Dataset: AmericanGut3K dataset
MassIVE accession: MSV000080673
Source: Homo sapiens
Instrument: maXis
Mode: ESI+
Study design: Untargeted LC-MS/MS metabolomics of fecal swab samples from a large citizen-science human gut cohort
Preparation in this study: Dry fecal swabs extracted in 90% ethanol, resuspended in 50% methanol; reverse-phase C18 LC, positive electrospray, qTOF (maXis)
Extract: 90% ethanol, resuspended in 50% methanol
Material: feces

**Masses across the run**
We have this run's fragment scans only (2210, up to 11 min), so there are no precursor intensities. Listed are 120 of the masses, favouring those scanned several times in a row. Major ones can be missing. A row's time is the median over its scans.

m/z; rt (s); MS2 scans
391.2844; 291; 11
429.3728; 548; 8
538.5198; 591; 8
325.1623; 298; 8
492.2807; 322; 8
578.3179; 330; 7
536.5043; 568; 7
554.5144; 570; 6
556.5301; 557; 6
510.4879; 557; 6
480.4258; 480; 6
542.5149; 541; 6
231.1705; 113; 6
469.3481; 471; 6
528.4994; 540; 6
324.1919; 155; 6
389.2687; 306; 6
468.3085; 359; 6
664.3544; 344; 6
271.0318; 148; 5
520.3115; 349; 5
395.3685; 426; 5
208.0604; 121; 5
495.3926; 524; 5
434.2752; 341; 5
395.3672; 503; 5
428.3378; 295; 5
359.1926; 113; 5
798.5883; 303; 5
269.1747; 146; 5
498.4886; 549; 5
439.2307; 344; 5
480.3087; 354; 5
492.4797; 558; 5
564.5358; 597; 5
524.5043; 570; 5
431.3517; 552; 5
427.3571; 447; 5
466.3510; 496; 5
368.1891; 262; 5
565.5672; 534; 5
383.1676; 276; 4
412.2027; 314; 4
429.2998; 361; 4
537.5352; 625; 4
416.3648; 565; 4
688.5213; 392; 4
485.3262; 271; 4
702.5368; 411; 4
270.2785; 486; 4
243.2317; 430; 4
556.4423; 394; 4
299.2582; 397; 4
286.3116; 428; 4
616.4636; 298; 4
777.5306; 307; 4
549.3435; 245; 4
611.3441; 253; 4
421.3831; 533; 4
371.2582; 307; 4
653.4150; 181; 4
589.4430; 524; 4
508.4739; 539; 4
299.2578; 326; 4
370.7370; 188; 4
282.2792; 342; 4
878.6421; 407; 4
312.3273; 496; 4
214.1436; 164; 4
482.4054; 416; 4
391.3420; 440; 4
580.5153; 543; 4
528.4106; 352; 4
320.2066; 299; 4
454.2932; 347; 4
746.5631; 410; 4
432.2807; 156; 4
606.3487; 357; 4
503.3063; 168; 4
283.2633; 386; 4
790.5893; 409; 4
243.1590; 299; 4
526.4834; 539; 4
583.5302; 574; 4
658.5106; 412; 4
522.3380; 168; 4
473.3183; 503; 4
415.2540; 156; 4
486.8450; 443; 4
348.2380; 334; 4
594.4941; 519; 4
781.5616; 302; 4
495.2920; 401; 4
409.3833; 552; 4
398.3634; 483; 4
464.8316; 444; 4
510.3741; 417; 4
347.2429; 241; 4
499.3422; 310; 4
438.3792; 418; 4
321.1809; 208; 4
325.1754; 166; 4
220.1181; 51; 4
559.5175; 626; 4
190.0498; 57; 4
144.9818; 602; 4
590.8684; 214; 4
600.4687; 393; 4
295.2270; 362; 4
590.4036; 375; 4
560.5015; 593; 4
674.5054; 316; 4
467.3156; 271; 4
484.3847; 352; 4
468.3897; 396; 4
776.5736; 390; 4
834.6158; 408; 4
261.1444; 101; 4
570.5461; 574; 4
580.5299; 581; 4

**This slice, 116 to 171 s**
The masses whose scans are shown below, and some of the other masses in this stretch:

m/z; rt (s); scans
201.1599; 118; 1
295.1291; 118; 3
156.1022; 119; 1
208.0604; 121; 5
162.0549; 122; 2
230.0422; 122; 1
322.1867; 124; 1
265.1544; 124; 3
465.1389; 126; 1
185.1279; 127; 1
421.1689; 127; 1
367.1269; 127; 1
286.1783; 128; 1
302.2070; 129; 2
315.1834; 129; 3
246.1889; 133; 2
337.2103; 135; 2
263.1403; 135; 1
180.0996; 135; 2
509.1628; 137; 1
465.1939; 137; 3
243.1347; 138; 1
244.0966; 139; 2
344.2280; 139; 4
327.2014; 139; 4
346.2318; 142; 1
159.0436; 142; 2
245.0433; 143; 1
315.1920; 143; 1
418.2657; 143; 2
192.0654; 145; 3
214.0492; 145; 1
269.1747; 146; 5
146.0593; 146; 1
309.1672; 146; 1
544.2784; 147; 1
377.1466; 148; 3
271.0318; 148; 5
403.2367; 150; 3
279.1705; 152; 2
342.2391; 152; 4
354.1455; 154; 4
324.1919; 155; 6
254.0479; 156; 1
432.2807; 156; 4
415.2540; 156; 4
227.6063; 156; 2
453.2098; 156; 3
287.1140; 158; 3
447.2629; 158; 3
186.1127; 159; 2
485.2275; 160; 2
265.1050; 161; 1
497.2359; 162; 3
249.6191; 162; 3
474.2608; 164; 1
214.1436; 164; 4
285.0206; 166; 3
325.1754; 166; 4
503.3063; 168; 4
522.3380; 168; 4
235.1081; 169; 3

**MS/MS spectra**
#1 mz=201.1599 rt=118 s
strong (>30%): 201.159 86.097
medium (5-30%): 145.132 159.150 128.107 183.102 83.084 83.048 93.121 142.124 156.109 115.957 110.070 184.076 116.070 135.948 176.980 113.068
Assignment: Ion C10H21N2O2+, likely [M+H]+ of C10H20N2O2; structure open.

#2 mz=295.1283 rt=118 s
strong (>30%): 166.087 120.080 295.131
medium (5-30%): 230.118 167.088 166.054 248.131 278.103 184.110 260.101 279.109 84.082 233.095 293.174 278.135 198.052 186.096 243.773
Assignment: Fragments with one fitting formula: 120.080 C8H10N+. Possible markers: 120.080 (phenylalanine immonium).

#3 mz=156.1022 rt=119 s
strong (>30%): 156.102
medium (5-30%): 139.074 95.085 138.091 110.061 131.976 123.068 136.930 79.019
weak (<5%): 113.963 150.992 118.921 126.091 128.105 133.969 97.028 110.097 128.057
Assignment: Ion formula probably C8H14NO2+.

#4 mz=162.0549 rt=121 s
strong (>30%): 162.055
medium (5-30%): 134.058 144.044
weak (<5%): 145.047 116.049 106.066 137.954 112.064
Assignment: Ion formula C9H8NO2+; adduct and structure open. A better scan would help confirm this.

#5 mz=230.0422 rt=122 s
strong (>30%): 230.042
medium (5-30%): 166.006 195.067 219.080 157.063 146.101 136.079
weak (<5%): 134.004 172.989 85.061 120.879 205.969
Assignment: Ion formula C10H9NNaO4+; adduct and structure open. Another ion of the same compound would help confirm this.

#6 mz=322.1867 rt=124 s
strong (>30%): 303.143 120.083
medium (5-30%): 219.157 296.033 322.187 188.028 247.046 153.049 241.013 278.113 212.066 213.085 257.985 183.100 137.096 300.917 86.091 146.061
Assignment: No annotation.

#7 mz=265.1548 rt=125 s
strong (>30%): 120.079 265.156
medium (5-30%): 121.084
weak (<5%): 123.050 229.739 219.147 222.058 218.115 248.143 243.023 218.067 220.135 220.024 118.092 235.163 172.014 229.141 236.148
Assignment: Ion C14H21N2O3+, likely [M+H]+ of C14H20N2O3; structure open.

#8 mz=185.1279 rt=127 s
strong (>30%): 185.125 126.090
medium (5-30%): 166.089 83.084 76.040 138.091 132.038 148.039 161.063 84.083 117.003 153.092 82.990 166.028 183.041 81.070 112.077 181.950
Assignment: Fragments with one fitting formula: 138.091 C8H12NO+, 81.070 C6H9+.

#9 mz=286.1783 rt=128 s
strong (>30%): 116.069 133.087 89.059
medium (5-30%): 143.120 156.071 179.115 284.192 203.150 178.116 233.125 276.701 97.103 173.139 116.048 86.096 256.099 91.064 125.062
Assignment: Fragments with one fitting formula: 89.059 C4H9O2+, 86.096 C5H12N+. Possible markers: 89.059 (polyethylene glycol unit).

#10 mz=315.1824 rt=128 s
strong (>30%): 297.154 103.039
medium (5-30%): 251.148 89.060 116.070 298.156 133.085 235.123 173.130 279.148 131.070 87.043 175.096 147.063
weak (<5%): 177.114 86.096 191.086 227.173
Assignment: Reads as magnesium adduct ion (MgC15H31O3S+). (p = 0.50)

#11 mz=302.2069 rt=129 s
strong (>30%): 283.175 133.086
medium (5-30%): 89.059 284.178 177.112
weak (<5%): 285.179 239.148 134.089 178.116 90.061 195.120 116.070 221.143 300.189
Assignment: Reads as magnesium adduct ion (MgC16H31O2Na+). (p = 0.53)

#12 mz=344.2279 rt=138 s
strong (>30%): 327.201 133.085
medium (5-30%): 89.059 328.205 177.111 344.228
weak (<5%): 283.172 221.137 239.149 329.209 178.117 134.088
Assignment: Best structure, with high confidence: heptaethylene glycol, OCCOCCOCCOCCOCCOCCOCCO (C14H30O8, [M+NH4]+). (p = 0.97). Likely class: Organooxygen compounds.
Peaks: 89.059 C4H9O2+ | 133.085 C6H13O3+ | 177.111 C8H17O4+ | 327.201 C14H31O8+ | 344.228 precursor
Candidates for C14H30O8 [M+NH4]+, with the chance of each: 0.97 heptaethylene glycol, OCCOCCOCCOCCOCCOCCOCCO | 0.03 other

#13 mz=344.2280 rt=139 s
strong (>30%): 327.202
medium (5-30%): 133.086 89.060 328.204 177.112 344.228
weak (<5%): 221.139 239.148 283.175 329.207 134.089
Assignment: Best structure, with high confidence: heptaethylene glycol, OCCOCCOCCOCCOCCOCCOCCO (C14H30O8, [M+NH4]+). (p = 0.97). Likely class: Organooxygen compounds.
Peaks: 89.060 C4H9O2+ | 133.086 C6H13O3+ | 177.112 C8H17O4+ | 327.202 C14H31O8+ | 344.228 precursor
Candidates for C14H30O8 [M+NH4]+, with the chance of each: 0.97 heptaethylene glycol, OCCOCCOCCOCCOCCOCCOCCO | 0.03 other

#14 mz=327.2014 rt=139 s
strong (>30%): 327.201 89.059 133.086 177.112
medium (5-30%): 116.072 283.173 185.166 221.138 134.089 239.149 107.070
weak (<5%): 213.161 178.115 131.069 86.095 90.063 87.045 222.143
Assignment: Elutes with scan 12, and the two masses fit one molecule, C14H30O8, as [M+NH4]+ there and [M+H]+ here. Best structure, with high confidence: heptaethylene glycol, OCCOCCOCCOCCOCCOCCOCCO (C14H30O8, [M+H]+). (p = 0.96). Likely class: Organooxygen compounds.
Peaks: 89.059 C4H9O2+ | 107.070 C4H11O3+ | 133.086 C6H13O3+ | 177.112 C8H17O4+ | 221.138 C10H21O5+ | 239.149 C10H23O6+ | 327.201 precursor
Candidates for C14H30O8 [M+H]+, with the chance of each: 0.96 heptaethylene glycol, OCCOCCOCCOCCOCCOCCOCCO | 0.04 other

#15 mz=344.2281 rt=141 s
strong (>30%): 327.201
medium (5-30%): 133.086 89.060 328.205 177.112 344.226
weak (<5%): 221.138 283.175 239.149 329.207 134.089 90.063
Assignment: Best structure, with high confidence: heptaethylene glycol, OCCOCCOCCOCCOCCOCCOCCO (C14H30O8, [M+NH4]+). (p = 0.97). Likely class: Organooxygen compounds.
Peaks: 89.060 C4H9O2+ | 133.086 C6H13O3+ | 177.112 C8H17O4+ | 327.201 C14H31O8+ | 344.226 precursor
Candidates for C14H30O8 [M+NH4]+, with the chance of each: 0.97 heptaethylene glycol, OCCOCCOCCOCCOCCOCCOCCO | 0.03 other

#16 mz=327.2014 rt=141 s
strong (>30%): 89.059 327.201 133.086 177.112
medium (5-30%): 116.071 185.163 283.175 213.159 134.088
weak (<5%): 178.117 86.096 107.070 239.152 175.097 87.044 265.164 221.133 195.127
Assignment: Comes out with scan 12, and the two masses fit one molecule, C14H30O8, as [M+NH4]+ there and [M+H]+ here. Best structure, with high confidence: heptaethylene glycol, OCCOCCOCCOCCOCCOCCOCCO (C14H30O8, [M+H]+). (p = 0.94). Likely class: Organooxygen compounds.
Peaks: 89.059 C4H9O2+ | 133.086 C6H13O3+ | 177.112 C8H17O4+ | 283.175 C12H27O7+ | 327.201 precursor
Candidates for C14H30O8 [M+H]+, with the chance of each: 0.94 heptaethylene glycol, OCCOCCOCCOCCOCCOCCOCCO | 0.06 other

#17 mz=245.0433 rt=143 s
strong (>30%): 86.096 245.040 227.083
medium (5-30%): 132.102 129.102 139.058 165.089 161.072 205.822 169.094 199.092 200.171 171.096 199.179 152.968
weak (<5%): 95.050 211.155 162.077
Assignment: No annotation.

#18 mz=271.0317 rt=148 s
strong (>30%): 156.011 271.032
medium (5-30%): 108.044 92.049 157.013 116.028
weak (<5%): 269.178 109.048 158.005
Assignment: [M+H]+ of sulfamethizole (C9H10N4O2S2); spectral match. N(c1nnc(C)s1)S(=O)(=O)c1ccc(N)cc1. (Benzene and substituted derivatives).
Peaks: 92.049 C6H6N+ | 108.044 C6H6NO+ | 116.028 C3H6N3S+ | 156.011 C6H6NO2S+ | 271.032 precursor

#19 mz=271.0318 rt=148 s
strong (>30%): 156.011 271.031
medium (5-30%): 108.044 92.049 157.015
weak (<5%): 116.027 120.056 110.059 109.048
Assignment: Putatively sulfamethizole (C9H10N4O2S2, [M+H]+): Cc1nnc(NS(=O)(=O)c2ccc(N)cc2)s1. Belongs to Benzenoids / Benzene and substituted derivatives.
Peaks: 92.049 C6H6N+ | 108.044 C6H6NO+ | 116.027 C3H6N3S+ | 156.011 C6H6NO2S+ | 271.031 precursor

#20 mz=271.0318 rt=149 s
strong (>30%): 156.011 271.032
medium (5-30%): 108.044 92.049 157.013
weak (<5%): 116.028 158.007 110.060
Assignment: Level 2: sulfamethizole | C9H10N4O2S2 | [M+H]+ | Cc1nnc(NS(=O)(=O)c2ccc(N)cc2)s1. Compound class: Benzene and substituted derivatives.
Peaks: 92.049 C6H6N+ | 108.044 C6H6NO+ | 116.028 C3H6N3S+ | 156.011 C6H6NO2S+ | 271.032 precursor

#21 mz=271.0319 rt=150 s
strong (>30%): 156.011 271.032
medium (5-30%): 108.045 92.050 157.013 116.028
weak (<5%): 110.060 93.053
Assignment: C9H10N4O2S2, seen as [M+H]+. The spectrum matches sulfamethizole, c1cc(N)ccc1S(=O)(=O)Nc1nnc(C)s1 (MSI level 2). (Benzene and substituted derivatives).
Peaks: 92.050 C6H6N+ | 108.045 C6H6NO+ | 156.011 C6H6NO2S+ | 271.032 precursor

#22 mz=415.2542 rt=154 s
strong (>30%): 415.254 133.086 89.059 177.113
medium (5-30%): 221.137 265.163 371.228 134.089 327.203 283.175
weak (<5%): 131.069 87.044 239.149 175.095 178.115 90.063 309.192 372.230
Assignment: Level 2: Nonaethylene glycol | C18H38O10 | [M+H]+ | OCCOCCOCCOCCOCCOCCOCCOCCOCCO. Class: Organooxygen compounds.
Peaks: 87.044 C4H7O2+ | 89.059 C4H9O2+ | 131.069 C6H11O3+ | 133.086 C6H13O3+ | 175.095 C8H15O4+ | 177.113 C8H17O4+ | 221.137 C10H21O5+ | 239.149 C10H23O6+ | 265.163 C12H25O6+ | 283.175 C12H27O7+ | 415.254 precursor

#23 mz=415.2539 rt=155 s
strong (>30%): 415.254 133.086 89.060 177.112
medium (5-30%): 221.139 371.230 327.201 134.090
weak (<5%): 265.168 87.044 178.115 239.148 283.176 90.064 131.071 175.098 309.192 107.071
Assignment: C18H38O10, seen as [M+H]+. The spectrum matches Nonaethylene glycol, OCCOCCOCCOCCOCCOCCOCCOCCOCCO (MSI level 2). Class: Organic oxygen compounds / Organooxygen compounds.
Peaks: 87.044 C4H7O2+ | 89.060 C4H9O2+ | 107.071 C4H11O3+ | 133.086 C6H13O3+ | 177.112 C8H17O4+ | 221.139 C10H21O5+ | 239.148 C10H23O6+ | 327.201 C14H31O8+ | 415.254 precursor

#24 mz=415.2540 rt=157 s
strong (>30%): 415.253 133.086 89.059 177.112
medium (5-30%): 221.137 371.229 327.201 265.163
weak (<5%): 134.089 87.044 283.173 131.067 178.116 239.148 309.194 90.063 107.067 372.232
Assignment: Level 2: Nonaethylene glycol | C18H38O10 | [M+H]+ | O(CCOCCO)CCOCCOCCOCCOCCOCCOCCO. (Organooxygen compounds).
Peaks: 87.044 C4H7O2+ | 89.059 C4H9O2+ | 133.086 C6H13O3+ | 177.112 C8H17O4+ | 221.137 C10H21O5+ | 239.148 C10H23O6+ | 327.201 C14H31O8+ | 415.253 precursor

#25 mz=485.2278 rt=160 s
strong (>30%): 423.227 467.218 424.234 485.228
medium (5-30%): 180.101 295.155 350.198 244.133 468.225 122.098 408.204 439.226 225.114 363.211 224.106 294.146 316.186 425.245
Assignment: Level 4: C26H33N2O7+.
Peaks: 180.101 C10H14NO2+ | 224.106 C15H14NO+ | 244.133 C15H18NO2+ | 295.155 C19H21NO2+• | 350.198 C22H26N2O2+• | 423.227 C25H31N2O4+ | 424.234 C25H32N2O4+• | 467.218 C26H31N2O6+ | 468.225 C26H32N2O6+• | 485.228 precursor

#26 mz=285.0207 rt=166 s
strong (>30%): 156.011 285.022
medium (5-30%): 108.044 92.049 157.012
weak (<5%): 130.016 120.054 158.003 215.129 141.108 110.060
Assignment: Putatively Sulfachloropyridazine (C10H9ClN4O2S, [M+H]+): Nc1ccc(S(=O)(=O)Nc2ccc(Cl)nn2)cc1 The spectrum does not separate it from Sulfaclozine (Nc1ccc(S(=O)(=O)Nc2cncc(Cl)n2)cc1). Class: Benzenoids > Benzene and substituted derivatives.
Peaks: 92.049 C6H6N+ | 108.044 C6H6NO+ | 110.060 C6H8NO+ | 130.016 C4H5ClN3+ | 156.011 C6H6NO2S+ | 285.022 precursor

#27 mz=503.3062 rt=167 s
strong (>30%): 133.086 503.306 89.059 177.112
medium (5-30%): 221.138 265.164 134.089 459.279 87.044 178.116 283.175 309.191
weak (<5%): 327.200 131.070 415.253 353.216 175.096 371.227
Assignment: C22H46O12, seen as [M+H]+. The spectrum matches undecaethylene glycol, C(COCCOCCOCCOCCO)OCCOCCOCCOCCOCCOCCO (MSI level 2). Belongs to Organic oxygen compounds / Organooxygen compounds.
Peaks: 87.044 C4H7O2+ | 89.059 C4H9O2+ | 131.070 C6H11O3+ | 133.086 C6H13O3+ | 175.096 C8H15O4+ | 177.112 C8H17O4+ | 221.138 C10H21O5+ | 265.164 C12H25O6+ | 283.175 C12H27O7+ | 327.200 C14H31O8+ | 503.306 precursor

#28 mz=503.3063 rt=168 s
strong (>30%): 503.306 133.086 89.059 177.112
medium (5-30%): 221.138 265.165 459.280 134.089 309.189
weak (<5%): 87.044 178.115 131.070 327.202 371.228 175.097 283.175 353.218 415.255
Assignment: undecaethylene glycol, C22H46O12, [M+H]+, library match (level 2). SMILES OCCOCCOCCOCCOCCOCCOCCOCCOCCOCCOCCO. Compound class: Organooxygen compounds.
Peaks: 87.044 C4H7O2+ | 89.059 C4H9O2+ | 131.070 C6H11O3+ | 133.086 C6H13O3+ | 177.112 C8H17O4+ | 221.138 C10H21O5+ | 283.175 C12H27O7+ | 459.280 C20H43O11+ | 503.306 precursor

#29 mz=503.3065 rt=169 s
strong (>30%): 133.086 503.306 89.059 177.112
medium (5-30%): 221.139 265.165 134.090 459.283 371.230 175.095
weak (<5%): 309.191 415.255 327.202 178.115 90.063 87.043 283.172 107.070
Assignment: C22H46O12, seen as [M+H]+. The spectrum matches undecaethylene glycol, OCCOCCOCCOCCOCCOCCOCCOCCOCCOCCOCCO (MSI level 2). Belongs to Organic oxygen compounds > Organooxygen compounds.
Peaks: 87.043 C4H7O2+ | 89.059 C4H9O2+ | 107.070 C4H11O3+ | 133.086 C6H13O3+ | 177.112 C8H17O4+ | 265.165 C12H25O6+ | 503.306 precursor

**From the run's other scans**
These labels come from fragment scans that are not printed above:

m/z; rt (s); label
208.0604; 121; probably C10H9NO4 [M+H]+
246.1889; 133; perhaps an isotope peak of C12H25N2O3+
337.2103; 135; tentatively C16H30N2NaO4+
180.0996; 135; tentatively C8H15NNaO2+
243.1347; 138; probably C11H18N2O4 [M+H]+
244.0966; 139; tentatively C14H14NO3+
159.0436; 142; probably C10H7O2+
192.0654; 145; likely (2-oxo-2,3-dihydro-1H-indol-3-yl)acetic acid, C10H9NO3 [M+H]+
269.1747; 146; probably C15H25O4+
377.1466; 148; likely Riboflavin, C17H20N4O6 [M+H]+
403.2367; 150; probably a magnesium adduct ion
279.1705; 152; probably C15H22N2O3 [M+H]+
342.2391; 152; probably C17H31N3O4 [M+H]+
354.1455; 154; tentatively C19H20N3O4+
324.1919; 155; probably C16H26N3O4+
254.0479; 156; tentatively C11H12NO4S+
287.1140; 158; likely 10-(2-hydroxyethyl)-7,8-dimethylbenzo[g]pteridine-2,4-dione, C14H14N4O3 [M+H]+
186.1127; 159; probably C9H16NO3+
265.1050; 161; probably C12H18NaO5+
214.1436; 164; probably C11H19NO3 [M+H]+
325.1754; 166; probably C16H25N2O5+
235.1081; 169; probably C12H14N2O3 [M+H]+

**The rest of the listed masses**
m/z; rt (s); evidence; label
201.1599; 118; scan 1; probably C10H20N2O2 [M+H]+
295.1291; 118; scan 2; unassigned
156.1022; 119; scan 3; tentatively C8H14NO2+
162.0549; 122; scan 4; probably C9H8NO2+
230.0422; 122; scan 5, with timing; probably [M+Na]+ of the molecule that gives 208.0604 (C10H9NO4)
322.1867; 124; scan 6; unassigned
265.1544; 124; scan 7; probably C14H20N2O3 [M+H]+
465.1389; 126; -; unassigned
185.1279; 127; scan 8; unassigned
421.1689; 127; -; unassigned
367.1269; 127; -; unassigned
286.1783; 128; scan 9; unassigned
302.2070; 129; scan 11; probably a magnesium adduct ion
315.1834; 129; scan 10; probably a magnesium adduct ion
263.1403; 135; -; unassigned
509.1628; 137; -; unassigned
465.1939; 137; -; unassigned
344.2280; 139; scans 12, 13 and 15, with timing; probably [M+NH4]+ of the molecule that gives 327.2014 (heptaethylene glycol), usually a lab contaminant
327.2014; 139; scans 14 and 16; heptaethylene glycol, C14H30O8 [M+H]+, usually a lab contaminant
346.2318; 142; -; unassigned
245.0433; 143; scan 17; unassigned
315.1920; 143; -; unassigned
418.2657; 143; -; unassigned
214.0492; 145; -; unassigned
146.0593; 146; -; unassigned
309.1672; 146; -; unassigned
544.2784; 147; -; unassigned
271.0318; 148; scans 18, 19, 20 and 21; putatively sulfamethizole, C9H10N4O2S2 [M+H]+, often an added standard
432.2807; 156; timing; probably [M+NH4]+ of the molecule that gives 415.2540 (putatively Nonaethylene glycol), usually a lab contaminant
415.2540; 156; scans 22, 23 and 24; putatively Nonaethylene glycol, C18H38O10 [M+H]+, usually a lab contaminant
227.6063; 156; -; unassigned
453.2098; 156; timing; probably [M+K]+ of the molecule that gives 415.2540 (putatively Nonaethylene glycol), usually a lab contaminant
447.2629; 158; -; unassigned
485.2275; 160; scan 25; C26H33N2O7+
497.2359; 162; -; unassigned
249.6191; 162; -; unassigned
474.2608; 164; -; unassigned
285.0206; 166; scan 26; putatively Sulfachloropyridazine or an isomer, C10H9ClN4O2S [M+H]+, often an added standard
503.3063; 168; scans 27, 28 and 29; putatively undecaethylene glycol, C22H46O12 [M+H]+, usually a lab contaminant
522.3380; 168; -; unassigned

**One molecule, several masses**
- At 121 s, 2 masses probably come from one molecule, C10H9NO4: 208.0604 [M+H]+ and 230.0422 [M+Na]+.
- At 139 s, 2 masses probably come from one molecule, heptaethylene glycol (C14H30O8), usually a lab contaminant: 327.2014 [M+H]+ and 344.2280 [M+NH4]+.
- At 156 s, 3 masses probably come from one molecule, putatively Nonaethylene glycol (C18H38O10), usually a lab contaminant: 415.2540 [M+H]+, 432.2807 [M+NH4]+ and 453.2098 [M+K]+.